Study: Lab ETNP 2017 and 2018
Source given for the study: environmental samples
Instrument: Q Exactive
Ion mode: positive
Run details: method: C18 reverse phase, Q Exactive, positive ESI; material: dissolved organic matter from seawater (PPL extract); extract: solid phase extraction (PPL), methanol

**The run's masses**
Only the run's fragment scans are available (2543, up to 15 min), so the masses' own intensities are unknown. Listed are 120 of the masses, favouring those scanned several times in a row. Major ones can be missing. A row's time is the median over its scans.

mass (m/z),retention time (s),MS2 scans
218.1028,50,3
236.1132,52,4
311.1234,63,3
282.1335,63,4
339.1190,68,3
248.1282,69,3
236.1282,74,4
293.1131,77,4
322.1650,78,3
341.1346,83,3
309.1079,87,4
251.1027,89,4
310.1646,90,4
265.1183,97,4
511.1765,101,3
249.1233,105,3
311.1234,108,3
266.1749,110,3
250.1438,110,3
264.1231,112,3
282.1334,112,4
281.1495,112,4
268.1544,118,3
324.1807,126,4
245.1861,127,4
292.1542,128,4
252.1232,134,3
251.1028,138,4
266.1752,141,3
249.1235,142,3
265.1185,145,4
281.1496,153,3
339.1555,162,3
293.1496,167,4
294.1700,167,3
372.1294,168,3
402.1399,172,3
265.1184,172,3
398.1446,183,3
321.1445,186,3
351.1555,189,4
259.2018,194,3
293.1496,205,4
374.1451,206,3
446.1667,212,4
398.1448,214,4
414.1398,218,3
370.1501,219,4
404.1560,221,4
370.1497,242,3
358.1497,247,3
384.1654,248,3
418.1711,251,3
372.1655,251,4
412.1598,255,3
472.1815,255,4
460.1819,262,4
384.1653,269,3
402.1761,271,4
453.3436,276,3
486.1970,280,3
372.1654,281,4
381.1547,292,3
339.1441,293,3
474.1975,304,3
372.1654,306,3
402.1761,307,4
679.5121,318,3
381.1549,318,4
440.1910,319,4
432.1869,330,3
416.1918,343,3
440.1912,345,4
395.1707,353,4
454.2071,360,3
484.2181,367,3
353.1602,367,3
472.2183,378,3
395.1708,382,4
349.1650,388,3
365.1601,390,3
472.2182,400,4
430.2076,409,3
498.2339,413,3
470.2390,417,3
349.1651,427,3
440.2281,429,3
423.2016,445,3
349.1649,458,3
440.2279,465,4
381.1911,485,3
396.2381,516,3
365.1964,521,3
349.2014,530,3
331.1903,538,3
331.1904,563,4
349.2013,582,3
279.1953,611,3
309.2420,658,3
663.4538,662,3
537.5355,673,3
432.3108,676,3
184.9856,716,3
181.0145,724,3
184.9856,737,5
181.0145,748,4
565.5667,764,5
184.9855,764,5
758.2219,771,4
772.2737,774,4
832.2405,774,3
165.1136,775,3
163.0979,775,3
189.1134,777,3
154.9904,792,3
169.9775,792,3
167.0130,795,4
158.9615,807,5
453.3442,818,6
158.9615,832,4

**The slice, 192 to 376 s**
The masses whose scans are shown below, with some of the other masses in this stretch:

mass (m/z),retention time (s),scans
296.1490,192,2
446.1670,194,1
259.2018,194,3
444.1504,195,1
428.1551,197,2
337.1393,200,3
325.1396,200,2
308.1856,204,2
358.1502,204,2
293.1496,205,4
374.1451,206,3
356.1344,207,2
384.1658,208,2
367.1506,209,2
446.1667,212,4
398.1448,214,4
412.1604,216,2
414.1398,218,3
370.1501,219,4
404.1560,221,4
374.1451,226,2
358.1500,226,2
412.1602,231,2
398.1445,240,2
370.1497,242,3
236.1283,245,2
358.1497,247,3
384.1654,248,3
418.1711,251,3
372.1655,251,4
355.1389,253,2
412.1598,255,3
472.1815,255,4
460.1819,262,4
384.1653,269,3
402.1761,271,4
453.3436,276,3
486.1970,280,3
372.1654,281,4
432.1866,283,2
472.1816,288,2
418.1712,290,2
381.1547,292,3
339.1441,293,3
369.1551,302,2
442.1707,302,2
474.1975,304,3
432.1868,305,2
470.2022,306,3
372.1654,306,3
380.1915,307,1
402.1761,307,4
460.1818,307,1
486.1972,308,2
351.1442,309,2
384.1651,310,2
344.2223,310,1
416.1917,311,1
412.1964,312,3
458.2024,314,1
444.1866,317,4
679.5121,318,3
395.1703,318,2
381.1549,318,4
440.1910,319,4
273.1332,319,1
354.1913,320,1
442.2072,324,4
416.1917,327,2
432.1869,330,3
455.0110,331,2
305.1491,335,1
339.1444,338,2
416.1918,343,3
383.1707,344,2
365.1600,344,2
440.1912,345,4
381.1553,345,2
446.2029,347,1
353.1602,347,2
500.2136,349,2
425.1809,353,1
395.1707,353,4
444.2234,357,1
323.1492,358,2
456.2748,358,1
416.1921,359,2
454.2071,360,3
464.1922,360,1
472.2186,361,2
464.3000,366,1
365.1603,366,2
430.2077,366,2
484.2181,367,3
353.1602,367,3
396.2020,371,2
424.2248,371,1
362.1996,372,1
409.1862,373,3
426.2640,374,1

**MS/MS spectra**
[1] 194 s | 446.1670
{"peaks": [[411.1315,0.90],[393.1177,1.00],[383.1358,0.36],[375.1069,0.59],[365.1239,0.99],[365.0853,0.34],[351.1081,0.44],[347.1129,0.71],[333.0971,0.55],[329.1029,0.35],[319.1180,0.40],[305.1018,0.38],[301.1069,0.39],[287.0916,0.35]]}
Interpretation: C19H28NO11+; most likely C19H24O11 as [M+NH4]+. No structure assigned.
Fragment ions: 393.1177 = C19H21O9+; 375.1069 = C19H19O8+; 365.1239 = C18H21O8+; 365.0853 = C17H17O9+; 351.1081 = C17H19O8+; 347.1129 = C18H19O7+; 333.0971 = C17H17O7+; 329.1029 = C18H17O6+; 319.1180 = C17H19O6+; 305.1018 = C16H17O6+; 301.1069 = C17H17O5+; 287.0916 = C16H15O5+

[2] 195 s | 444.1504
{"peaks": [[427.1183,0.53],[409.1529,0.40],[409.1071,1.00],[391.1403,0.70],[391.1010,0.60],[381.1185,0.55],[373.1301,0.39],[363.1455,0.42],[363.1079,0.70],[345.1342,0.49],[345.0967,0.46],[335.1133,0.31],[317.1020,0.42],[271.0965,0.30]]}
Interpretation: C19H26NO11+; most likely C19H22O11 as [M+NH4]+. No structure assigned.
Fragment ions: 391.1010 = C19H19O9+; 381.1185 = C18H21O9+; 363.1079 = C18H19O8+; 345.0967 = C18H17O7+; 335.1133 = C17H19O7+; 317.1020 = C17H17O6+; 271.0965 = C16H15O4+

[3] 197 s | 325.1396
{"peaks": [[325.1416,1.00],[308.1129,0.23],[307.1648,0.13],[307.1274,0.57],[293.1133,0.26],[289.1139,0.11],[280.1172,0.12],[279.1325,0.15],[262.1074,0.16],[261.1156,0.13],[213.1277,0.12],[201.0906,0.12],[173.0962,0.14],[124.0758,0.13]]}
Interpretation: Neutral losses: NH3 to 308.1129, CH4O to 293.1133, CH3NO to 280.1172. Fragments with one fitting formula: 124.0758 C7H10NO+. No formula scored well. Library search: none.

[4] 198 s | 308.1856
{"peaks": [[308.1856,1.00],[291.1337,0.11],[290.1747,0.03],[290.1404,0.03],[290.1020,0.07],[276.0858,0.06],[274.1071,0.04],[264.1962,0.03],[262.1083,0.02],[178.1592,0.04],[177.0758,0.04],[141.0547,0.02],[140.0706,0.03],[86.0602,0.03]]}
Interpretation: Ion formula C17H26NO4+; adduct and structure open. This scan alone may not settle the call.

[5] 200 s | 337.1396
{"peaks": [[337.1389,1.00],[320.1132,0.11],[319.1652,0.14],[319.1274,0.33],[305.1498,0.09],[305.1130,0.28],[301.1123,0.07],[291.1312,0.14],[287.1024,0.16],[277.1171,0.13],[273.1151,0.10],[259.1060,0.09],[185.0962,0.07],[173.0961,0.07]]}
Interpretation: Ion formula C16H21N2O6+; adduct and structure open.
Fragment ions: 337.1389 = C16H21N2O6+ precursor; 320.1132 = C16H18NO6+; 305.1130 = C15H17N2O5+; 287.1024 = C15H15N2O4+; 259.1060 = C11H17NO6+•; 185.0962 = C13H13O+; 173.0961 = C12H13O+

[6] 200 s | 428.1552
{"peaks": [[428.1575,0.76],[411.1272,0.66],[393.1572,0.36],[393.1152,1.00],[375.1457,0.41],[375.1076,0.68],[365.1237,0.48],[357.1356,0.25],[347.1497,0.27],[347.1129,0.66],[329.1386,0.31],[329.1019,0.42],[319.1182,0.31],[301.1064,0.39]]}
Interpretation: C19H26NO10+; most likely C19H22O10 as [M+NH4]+. No structure assigned.
Fragment ions: 428.1575 = C19H26NO10+ precursor; 411.1272 = C19H23O10+; 375.1076 = C19H19O8+; 365.1237 = C18H21O8+; 347.1129 = C18H19O7+; 329.1019 = C18H17O6+; 319.1182 = C17H19O6+; 301.1064 = C17H17O5+

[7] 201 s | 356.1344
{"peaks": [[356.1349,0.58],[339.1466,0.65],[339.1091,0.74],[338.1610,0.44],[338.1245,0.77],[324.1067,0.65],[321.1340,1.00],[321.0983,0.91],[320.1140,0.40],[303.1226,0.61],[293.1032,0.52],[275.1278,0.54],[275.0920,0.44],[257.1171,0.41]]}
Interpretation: Ion formula C16H22NO8+; adduct and structure open.
Fragment ions: 356.1349 = C16H22NO8+ precursor; 338.1245 = C16H20NO7+; 324.1067 = C15H18NO7+; 320.1140 = C16H18NO6+; 275.0920 = C15H15O5+

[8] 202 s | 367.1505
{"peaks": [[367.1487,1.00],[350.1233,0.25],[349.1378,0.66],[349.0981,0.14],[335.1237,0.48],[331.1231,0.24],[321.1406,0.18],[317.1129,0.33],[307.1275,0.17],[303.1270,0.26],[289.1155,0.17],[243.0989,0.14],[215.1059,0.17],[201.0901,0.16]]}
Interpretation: Best ion formula, uncertain: C17H23N2O7+.
Fragment ions: 367.1487 = C17H23N2O7+ precursor; 350.1233 = C17H20NO7+; 335.1237 = C16H19N2O6+; 317.1129 = C16H17N2O5+; 289.1155 = C12H19NO7+•; 215.1059 = C14H15O2+; 201.0901 = C13H13O2+
Structure candidates for C17H22N2O7 [M+H]+, most likely first: COC(=O)C1=C(Nc2ccc(C(O)C(O)CO)cc2)C(=O)N(CCO)C1, p=10%; not listed, p=90%

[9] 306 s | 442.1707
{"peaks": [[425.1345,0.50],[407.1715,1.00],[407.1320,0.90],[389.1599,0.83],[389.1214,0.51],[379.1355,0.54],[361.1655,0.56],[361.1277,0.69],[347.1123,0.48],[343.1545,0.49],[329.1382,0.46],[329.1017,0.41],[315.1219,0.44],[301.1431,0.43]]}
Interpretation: C20H28NO10+; most likely C20H24O10 as [M+NH4]+. No structure assigned.
Fragment ions: 407.1320 = C20H23O9+; 361.1277 = C19H21O7+; 347.1123 = C18H19O7+; 329.1382 = C19H21O5+; 329.1017 = C18H17O6+; 315.1219 = C18H19O5+; 301.1431 = C18H21O4+

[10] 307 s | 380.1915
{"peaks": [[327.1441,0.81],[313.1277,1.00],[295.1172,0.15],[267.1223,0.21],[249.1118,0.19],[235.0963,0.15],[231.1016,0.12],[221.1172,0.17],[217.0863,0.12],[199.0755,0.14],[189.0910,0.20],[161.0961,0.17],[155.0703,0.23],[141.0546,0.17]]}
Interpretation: C16H30NO9+; most likely C16H26O9 as [M+NH4]+. No structure assigned.
Fragment ions: 327.1441 = C16H23O7+; 313.1277 = C15H21O7+; 295.1172 = C15H19O6+; 267.1223 = C14H19O5+; 249.1118 = C14H17O4+; 235.0963 = C13H15O4+; 231.1016 = C14H15O3+; 221.1172 = C13H17O3+; 217.0863 = C13H13O3+; 199.0755 = C13H11O2+; 189.0910 = C12H13O2+; 161.0961 = C11H13O+; 155.0703 = C8H11O3+; 141.0546 = C7H9O3+

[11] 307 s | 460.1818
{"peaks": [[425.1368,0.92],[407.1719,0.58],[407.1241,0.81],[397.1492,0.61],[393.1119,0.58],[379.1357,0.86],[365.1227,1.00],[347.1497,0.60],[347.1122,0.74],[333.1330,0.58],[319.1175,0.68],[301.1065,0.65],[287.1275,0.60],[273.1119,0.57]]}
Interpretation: Ion formula C20H30NO11+; adduct and structure open.
Fragment ions: 397.1492 = C19H25O9+; 365.1227 = C18H21O8+; 347.1497 = C19H23O6+; 347.1122 = C18H19O7+; 333.1330 = C18H21O6+; 319.1175 = C17H19O6+; 301.1065 = C17H17O5+; 287.1275 = C17H19O4+

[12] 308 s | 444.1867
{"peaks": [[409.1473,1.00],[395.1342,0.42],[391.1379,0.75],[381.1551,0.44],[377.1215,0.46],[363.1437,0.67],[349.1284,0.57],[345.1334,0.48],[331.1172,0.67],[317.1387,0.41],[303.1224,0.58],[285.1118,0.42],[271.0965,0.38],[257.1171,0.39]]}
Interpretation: C20H30NO10+; most likely C20H26O10 as [M+NH4]+. No structure assigned.
Fragment ions: 395.1342 = C19H23O9+; 391.1379 = C20H23O8+; 381.1551 = C19H25O8+; 363.1437 = C19H23O7+; 349.1284 = C18H21O7+; 345.1334 = C19H21O6+; 331.1172 = C18H19O6+; 317.1387 = C18H21O5+; 303.1224 = C17H19O5+; 285.1118 = C17H17O4+

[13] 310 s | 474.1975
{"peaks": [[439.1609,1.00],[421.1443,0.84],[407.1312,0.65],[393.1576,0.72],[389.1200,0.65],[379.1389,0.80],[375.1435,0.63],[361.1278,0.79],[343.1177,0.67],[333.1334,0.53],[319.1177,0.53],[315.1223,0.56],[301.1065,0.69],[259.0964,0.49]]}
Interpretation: C21H32NO11+; most likely C21H28O11 as [M+NH4]+. No structure assigned.
Fragment ions: 439.1609 = C21H27O10+; 379.1389 = C19H23O8+; 375.1435 = C20H23O7+; 361.1278 = C19H21O7+; 343.1177 = C19H19O6+; 333.1334 = C18H21O6+; 315.1223 = C18H19O5+; 259.0964 = C15H15O4+

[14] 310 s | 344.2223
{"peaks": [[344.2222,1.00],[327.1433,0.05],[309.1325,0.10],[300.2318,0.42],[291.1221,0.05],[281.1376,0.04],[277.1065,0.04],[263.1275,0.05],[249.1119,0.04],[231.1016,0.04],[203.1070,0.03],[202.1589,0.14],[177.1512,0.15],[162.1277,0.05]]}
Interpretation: Ion formula C21H30NO3+; adduct and structure open.
Fragment ions: 344.2222 = C21H30NO3+ precursor; 300.2318 = C20H30NO+; 231.1016 = C14H15O3+; 203.1070 = C13H15O2+; 202.1589 = C14H20N+; 177.1512 = C12H19N+•; 162.1277 = C11H16N+

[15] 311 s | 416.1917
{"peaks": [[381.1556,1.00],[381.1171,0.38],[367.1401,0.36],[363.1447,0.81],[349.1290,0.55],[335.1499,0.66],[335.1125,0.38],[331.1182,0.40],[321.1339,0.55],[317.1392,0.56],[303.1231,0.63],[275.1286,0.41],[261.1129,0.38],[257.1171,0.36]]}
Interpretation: C19H30NO9+; most likely C19H26O9 as [M+NH4]+. No structure assigned.
Fragment ions: 381.1556 = C19H25O8+; 367.1401 = C18H23O8+; 363.1447 = C19H23O7+; 349.1290 = C18H21O7+; 335.1499 = C18H23O6+; 335.1125 = C17H19O7+; 331.1182 = C18H19O6+; 321.1339 = C17H21O6+; 317.1392 = C18H21O5+; 303.1231 = C17H19O5+; 275.1286 = C16H19O4+; 257.1171 = C16H17O3+

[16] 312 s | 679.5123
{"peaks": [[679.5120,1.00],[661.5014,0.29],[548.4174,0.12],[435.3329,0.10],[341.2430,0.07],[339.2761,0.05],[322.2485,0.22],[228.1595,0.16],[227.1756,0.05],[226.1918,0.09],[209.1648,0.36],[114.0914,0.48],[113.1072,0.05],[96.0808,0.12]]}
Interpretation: Best ion formula, uncertain: C36H67N6O6+. This scan alone may not settle the call.
Fragment ions: 679.5120 = C36H67N6O6+ precursor; 661.5014 = C36H65N6O5+; 548.4174 = C30H54N5O4+; 435.3329 = C24H43N4O3+; 341.2430 = C18H33N2O4+; 339.2761 = C18H35N4O2+; 322.2485 = C18H32N3O2+; 228.1595 = C12H22NO3+; 227.1756 = C12H23N2O2+; 226.1918 = C12H24N3O+; 209.1648 = C12H21N2O+; 114.0914 = C6H12NO+; 113.1072 = C6H13N2+; 96.0808 = C6H10N+

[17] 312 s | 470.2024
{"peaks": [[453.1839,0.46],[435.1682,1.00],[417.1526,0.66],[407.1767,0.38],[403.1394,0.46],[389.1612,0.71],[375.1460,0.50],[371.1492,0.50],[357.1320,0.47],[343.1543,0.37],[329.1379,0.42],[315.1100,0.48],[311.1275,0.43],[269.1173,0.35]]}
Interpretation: C22H32NO10+; most likely C22H28O10 as [M+NH4]+. No structure assigned.

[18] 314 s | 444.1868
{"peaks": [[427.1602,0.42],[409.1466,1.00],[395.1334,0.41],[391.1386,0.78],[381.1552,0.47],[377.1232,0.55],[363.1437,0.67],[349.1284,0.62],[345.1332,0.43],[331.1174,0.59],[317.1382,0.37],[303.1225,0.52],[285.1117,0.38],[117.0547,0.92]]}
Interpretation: C20H30NO10+; most likely C20H26O10 as [M+NH4]+. No structure assigned.
Fragment ions: 427.1602 = C20H27O10+; 395.1334 = C19H23O9+; 391.1386 = C20H23O8+; 381.1552 = C19H25O8+; 377.1232 = C19H21O8+; 363.1437 = C19H23O7+; 349.1284 = C18H21O7+; 345.1332 = C19H21O6+; 331.1174 = C18H19O6+; 317.1382 = C18H21O5+; 303.1225 = C17H19O5+; 285.1117 = C17H17O4+; 117.0547 = C5H9O3+

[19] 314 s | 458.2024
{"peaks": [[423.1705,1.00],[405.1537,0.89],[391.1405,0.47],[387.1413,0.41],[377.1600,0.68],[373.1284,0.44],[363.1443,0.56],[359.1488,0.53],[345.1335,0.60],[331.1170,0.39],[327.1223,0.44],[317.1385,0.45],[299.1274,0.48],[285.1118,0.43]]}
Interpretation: Ion formula C21H32NO10+; adduct and structure open.
Fragment ions: 405.1537 = C21H25O8+; 377.1600 = C20H25O7+; 373.1284 = C20H21O7+; 363.1443 = C19H23O7+; 359.1488 = C20H23O6+; 345.1335 = C19H21O6+; 331.1170 = C18H19O6+; 327.1223 = C19H19O5+; 317.1385 = C18H21O5+; 299.1274 = C18H19O4+

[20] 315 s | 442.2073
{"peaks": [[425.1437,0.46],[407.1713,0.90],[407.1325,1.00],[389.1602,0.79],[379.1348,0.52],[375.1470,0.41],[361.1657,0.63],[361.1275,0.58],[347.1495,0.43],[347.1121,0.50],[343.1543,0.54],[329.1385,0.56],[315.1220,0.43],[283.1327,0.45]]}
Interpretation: C21H32NO9+; most likely C21H28O9 as [M+NH4]+. No structure assigned.
Fragment ions: 407.1713 = C21H27O8+; 389.1602 = C21H25O7+; 361.1657 = C20H25O6+; 361.1275 = C19H21O7+; 347.1495 = C19H23O6+; 347.1121 = C18H19O7+; 343.1543 = C20H23O5+; 329.1385 = C19H21O5+; 315.1220 = C18H19O5+; 283.1327 = C18H19O3+

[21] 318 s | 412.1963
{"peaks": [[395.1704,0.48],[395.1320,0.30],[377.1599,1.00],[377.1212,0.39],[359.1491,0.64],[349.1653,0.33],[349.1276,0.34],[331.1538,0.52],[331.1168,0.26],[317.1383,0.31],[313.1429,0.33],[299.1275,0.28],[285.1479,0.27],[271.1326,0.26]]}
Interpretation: C20H30NO8+; most likely C20H26O8 as [M+NH4]+. No structure assigned.
Fragment ions: 395.1704 = C20H27O8+; 377.1599 = C20H25O7+; 359.1491 = C20H23O6+; 349.1653 = C19H25O6+; 349.1276 = C18H21O7+; 331.1538 = C19H23O5+; 331.1168 = C18H19O6+; 317.1383 = C18H21O5+; 313.1429 = C19H21O4+; 299.1275 = C18H19O4+; 285.1479 = C18H21O3+; 271.1326 = C17H19O3+

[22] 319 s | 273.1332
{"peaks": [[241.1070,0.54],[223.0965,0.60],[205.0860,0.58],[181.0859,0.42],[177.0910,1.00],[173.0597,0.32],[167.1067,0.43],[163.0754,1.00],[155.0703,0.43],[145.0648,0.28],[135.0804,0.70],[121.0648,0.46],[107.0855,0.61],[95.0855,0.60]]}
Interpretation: C13H21O6+; most likely C13H20O6 as [M+H]+. No structure assigned.
Fragment ions: 241.1070 = C12H17O5+; 223.0965 = C12H15O4+; 205.0860 = C12H13O3+; 181.0859 = C10H13O3+; 177.0910 = C11H13O2+; 173.0597 = C11H9O2+; 167.1067 = C10H15O2+; 163.0754 = C10H11O2+; 155.0703 = C8H11O3+; 145.0648 = C10H9O+; 135.0804 = C9H11O+; 121.0648 = C8H9O+; 107.0855 = C8H11+; 95.0855 = C7H11+

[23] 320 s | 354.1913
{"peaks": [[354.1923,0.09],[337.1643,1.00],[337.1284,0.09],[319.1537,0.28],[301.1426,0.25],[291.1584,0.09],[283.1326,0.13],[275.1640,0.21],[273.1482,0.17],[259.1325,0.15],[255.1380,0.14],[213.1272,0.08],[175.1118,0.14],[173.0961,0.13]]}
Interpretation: C18H28NO6+; most likely C18H24O6 as [M+NH4]+. No structure assigned.
Fragment ions: 354.1923 = C18H28NO6+ precursor; 337.1643 = C18H25O6+; 319.1537 = C18H23O5+; 301.1426 = C18H21O4+; 291.1584 = C17H23O4+; 283.1326 = C18H19O3+; 275.1640 = C17H23O3+; 273.1482 = C17H21O3+; 259.1325 = C16H19O3+; 255.1380 = C17H19O2+; 213.1272 = C15H17O+; 175.1118 = C12H15O+; 173.0961 = C12H13O+

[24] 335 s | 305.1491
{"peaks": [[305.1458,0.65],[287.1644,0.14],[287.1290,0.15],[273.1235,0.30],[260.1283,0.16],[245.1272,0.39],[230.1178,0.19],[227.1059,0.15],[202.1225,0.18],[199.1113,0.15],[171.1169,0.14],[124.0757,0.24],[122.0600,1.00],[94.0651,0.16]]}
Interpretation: Neutral losses: CH4O to 273.1235, CH3NO to 260.1283, C2H4O2 to 245.1272, C2H5NO2 to 230.1178. Fragments with one fitting formula: 171.1169 C13H15+, 124.0757 C7H10NO+, 122.0600 C7H8NO+, 94.0651 C6H8N+. No formula scored well. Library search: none.

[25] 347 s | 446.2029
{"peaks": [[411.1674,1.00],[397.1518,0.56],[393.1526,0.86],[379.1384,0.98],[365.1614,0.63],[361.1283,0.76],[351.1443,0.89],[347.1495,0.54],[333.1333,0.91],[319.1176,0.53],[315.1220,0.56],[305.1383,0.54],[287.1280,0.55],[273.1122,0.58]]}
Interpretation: Ion formula C20H32NO10+; adduct and structure open.
Fragment ions: 379.1384 = C19H23O8+; 361.1283 = C19H21O7+; 351.1443 = C18H23O7+; 347.1495 = C19H23O6+; 333.1333 = C18H21O6+; 319.1176 = C17H19O6+; 315.1220 = C18H19O5+; 305.1383 = C17H21O5+; 287.1280 = C17H19O4+

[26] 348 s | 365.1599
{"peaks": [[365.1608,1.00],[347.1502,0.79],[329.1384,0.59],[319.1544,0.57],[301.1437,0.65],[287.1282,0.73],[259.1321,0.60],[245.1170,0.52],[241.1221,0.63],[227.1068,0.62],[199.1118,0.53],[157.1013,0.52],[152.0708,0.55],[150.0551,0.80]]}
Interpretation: C19H25O7+; most likely C19H24O7 as [M+H]+. No structure assigned.
Fragment ions: 365.1608 = C19H25O7+ precursor; 347.1502 = C19H23O6+; 329.1384 = C19H21O5+; 319.1544 = C18H23O5+; 301.1437 = C18H21O4+; 287.1282 = C17H19O4+; 259.1321 = C16H19O3+; 245.1170 = C15H17O3+; 241.1221 = C16H17O2+; 227.1068 = C15H15O2+; 199.1118 = C14H15O+; 157.1013 = C12H13+

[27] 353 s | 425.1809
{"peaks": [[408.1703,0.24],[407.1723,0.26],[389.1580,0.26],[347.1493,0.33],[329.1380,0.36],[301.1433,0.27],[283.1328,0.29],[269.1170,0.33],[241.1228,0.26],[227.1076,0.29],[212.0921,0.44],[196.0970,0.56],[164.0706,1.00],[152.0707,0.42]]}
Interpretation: Best ion formula, uncertain: C21H29O9+.
Fragment ions: 389.1580 = C21H25O7+; 347.1493 = C19H23O6+; 329.1380 = C19H21O5+; 301.1433 = C18H21O4+; 283.1328 = C18H19O3+; 241.1228 = C16H17O2+; 227.1076 = C15H15O2+

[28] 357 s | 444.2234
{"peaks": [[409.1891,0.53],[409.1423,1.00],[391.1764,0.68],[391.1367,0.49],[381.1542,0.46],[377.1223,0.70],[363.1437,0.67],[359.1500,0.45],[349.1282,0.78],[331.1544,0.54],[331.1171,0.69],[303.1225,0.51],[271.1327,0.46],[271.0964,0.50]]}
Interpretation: C21H34NO9+; most likely C21H30O9 as [M+NH4]+. No structure assigned.
Fragment ions: 391.1764 = C21H27O7+; 381.1542 = C19H25O8+; 363.1437 = C19H23O7+; 359.1500 = C20H23O6+; 349.1282 = C18H21O7+; 331.1544 = C19H23O5+; 331.1171 = C18H19O6+

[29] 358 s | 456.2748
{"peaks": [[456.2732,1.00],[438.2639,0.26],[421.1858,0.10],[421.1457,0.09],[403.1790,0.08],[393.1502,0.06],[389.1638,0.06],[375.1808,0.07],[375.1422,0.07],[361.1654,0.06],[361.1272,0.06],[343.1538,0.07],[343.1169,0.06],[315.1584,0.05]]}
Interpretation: Best ion formula, uncertain: C27H38NO5+.

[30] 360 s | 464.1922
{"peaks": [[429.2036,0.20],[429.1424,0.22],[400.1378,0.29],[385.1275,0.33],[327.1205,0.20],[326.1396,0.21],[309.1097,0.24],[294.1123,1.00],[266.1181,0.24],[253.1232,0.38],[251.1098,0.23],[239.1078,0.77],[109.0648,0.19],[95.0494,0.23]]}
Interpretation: Fragments with one fitting formula: 109.0648 C7H9O+, 95.0494 C6H7O+. No formula scored well. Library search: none.

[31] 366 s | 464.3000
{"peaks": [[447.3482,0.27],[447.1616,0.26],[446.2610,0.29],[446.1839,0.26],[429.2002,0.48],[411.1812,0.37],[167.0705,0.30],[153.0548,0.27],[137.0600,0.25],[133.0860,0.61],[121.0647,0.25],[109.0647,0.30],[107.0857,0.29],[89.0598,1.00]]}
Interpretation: Best ion formula, uncertain: C26H42NO6+.
Fragment ions: 167.0705 = C9H11O3+; 153.0548 = C8H9O3+; 137.0600 = C8H9O2+; 121.0647 = C8H9O+; 109.0647 = C7H9O+; 107.0857 = C8H11+
Structure candidates for C26H38O6 [M+NH4]+, most likely first: Hydrocortisone valerate, CCCCC(=O)OC1(C(=O)CO)CCC2C3CCC4=CC(=O)CCC4(C)C3C(O)CC21C, p=26%; not listed, p=74%

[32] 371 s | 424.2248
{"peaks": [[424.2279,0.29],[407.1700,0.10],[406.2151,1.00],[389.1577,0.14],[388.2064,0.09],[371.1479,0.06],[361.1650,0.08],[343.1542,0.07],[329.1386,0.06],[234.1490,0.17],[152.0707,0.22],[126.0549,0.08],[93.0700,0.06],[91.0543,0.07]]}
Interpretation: C23H35ClNO4+; most likely C23H34ClNO4 as [M+H]+. No structure assigned. This scan alone may not settle the call.
Fragment ions: 424.2279 = C23H35ClNO4+ precursor; 406.2151 = C23H33ClNO3+; 234.1490 = C14H20NO2+; 152.0707 = C8H10NO2+; 126.0549 = C6H8NO2+; 93.0700 = C7H9+; 91.0543 = C7H7+

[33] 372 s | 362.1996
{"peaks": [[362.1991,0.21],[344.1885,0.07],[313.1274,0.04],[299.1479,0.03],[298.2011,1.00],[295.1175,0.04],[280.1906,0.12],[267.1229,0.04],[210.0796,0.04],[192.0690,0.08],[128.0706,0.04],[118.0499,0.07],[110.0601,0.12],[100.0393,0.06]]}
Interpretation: Tentative formulas, best first: C17H32NO5S+ 0.86. If right, neutral C17H31NO5S, [M+H]+. Under C17H32NO5S+: assigned product ions: 344.1885 C17H30NO4S+, 298.2011 C16H28NO4+, 280.1906 C16H26NO3+, 192.0690 C7H14NO3S+, 128.0706 C6H10NO2+, 118.0499 C4H8NO3+, 110.0601 C6H8NO+, 100.0393 C4H6NO2+. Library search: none.

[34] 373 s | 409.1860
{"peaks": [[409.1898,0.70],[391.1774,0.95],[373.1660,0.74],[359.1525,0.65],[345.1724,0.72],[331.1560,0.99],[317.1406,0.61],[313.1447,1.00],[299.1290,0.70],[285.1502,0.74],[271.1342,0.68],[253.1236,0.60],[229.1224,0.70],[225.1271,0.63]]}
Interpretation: C21H29O8+; most likely C21H28O8 as [M+H]+. No structure assigned. This scan alone may not settle the call.
Fragment ions: 409.1898 = C21H29O8+ precursor; 373.1660 = C21H25O6+; 313.1447 = C19H21O4+; 299.1290 = C18H19O4+; 229.1224 = C15H17O2+; 225.1271 = C16H17O+

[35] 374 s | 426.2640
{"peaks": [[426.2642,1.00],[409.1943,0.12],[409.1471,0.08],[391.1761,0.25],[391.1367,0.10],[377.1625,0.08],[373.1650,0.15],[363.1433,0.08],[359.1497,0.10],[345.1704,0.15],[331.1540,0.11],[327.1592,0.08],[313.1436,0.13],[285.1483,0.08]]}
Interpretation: Ion formula C26H36NO4+; adduct and structure open. This scan alone may not settle the call.

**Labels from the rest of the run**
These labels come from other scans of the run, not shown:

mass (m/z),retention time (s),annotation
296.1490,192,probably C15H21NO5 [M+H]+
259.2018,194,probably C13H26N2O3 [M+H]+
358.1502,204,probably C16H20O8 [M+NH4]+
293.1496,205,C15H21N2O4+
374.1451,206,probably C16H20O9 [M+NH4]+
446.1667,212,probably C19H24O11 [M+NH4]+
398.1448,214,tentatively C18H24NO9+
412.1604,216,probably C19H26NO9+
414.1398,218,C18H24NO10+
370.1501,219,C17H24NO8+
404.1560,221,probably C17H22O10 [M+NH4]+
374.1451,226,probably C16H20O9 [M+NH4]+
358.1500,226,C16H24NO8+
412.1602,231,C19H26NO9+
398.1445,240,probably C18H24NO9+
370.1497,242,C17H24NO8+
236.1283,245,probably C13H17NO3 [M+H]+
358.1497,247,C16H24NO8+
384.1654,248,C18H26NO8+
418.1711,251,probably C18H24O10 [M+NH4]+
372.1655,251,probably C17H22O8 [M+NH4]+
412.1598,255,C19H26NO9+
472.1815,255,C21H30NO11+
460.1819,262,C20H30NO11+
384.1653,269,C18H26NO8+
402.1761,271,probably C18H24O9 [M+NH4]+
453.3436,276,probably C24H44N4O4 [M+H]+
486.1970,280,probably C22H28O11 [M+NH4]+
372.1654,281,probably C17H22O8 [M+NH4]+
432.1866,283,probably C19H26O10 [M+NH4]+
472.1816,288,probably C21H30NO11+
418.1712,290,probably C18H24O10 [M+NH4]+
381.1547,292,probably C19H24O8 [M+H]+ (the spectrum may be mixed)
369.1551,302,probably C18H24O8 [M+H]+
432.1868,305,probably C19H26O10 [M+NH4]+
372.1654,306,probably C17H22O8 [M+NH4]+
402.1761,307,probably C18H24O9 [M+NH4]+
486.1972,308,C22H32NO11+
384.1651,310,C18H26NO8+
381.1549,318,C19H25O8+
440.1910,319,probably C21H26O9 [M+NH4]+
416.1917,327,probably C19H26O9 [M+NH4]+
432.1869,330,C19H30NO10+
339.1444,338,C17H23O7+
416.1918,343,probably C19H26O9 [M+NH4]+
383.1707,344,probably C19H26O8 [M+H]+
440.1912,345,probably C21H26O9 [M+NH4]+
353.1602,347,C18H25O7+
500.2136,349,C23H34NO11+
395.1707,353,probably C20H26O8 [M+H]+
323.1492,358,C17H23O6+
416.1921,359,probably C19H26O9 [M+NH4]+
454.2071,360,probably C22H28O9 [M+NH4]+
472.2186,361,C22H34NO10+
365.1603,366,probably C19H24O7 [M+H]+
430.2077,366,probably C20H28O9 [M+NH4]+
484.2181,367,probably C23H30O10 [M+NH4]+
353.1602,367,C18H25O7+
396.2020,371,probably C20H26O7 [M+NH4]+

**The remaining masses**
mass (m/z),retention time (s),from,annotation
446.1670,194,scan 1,probably C19H24O11 [M+NH4]+
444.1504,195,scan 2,probably C19H22O11 [M+NH4]+
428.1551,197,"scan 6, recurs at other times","probably C19H22O10 [M+NH4]+ (perhaps background, or a peak's tail)"
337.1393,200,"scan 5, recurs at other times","C16H21N2O6+ (perhaps background, or a peak's tail)"
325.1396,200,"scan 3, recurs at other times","not assigned (perhaps background, or a peak's tail)"
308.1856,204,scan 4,probably C17H26NO4+
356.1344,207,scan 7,C16H22NO8+
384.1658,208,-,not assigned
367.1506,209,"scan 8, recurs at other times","tentatively C17H23N2O7+ (perhaps background, or a peak's tail)"
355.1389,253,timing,probably [M+H]+ of the molecule that gives 372.1655 (C17H22O8)
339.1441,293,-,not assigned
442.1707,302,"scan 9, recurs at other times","probably C20H24O10 [M+NH4]+ (perhaps background, or a peak's tail)"
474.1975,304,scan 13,probably C21H28O11 [M+NH4]+
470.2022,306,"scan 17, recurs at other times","probably C22H28O10 [M+NH4]+ (perhaps background, or a peak's tail)"
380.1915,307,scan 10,probably C16H26O9 [M+NH4]+
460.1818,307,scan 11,C20H30NO11+
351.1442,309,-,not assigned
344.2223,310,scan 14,C21H30NO3+
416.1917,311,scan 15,probably C19H26O9 [M+NH4]+
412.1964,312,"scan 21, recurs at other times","probably C20H26O8 [M+NH4]+ (perhaps background, or a peak's tail)"
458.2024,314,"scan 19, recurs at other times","C21H32NO10+ (perhaps background, or a peak's tail)"
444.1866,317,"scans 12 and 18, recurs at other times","probably C20H26O10 [M+NH4]+ (perhaps background, or a peak's tail)"
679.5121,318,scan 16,tentatively C36H67N6O6+
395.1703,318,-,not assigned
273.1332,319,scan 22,probably C13H20O6 [M+H]+
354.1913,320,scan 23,probably C18H24O6 [M+NH4]+
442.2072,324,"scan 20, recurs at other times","probably C21H28O9 [M+NH4]+ (perhaps background, or a peak's tail)"
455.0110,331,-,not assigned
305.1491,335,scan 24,not assigned
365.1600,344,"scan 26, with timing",probably [M+H-H2O]+ of the molecule that gives 383.1707 (C19H26O8)
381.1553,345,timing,probably [M+H-H2O]+ of the molecule that gives 416.1918 (C19H26O9)
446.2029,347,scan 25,C20H32NO10+
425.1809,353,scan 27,tentatively C21H29O9+
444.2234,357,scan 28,probably C21H30O9 [M+NH4]+
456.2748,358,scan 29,tentatively C27H38NO5+
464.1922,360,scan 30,not assigned
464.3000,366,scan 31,tentatively C26H42NO6+
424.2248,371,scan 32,probably C23H34ClNO4 [M+H]+
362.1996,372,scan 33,not assigned
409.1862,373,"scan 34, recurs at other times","probably C21H28O8 [M+H]+ (perhaps background, or a peak's tail)"
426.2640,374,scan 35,probably C26H36NO4+

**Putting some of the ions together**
- At 251 s, 2 masses probably come from one molecule, C17H22O8: 372.1655 [M+NH4]+ and 355.1389 [M+H]+.
- At 343 s, 2 masses probably come from one molecule, C19H26O9: 416.1918 [M+NH4]+ and 381.1553 [M+H-H2O]+.
- At 344 s, 2 masses probably come from one molecule, C19H26O8: 383.1707 [M+H]+ and 365.1600 [M+H-H2O]+.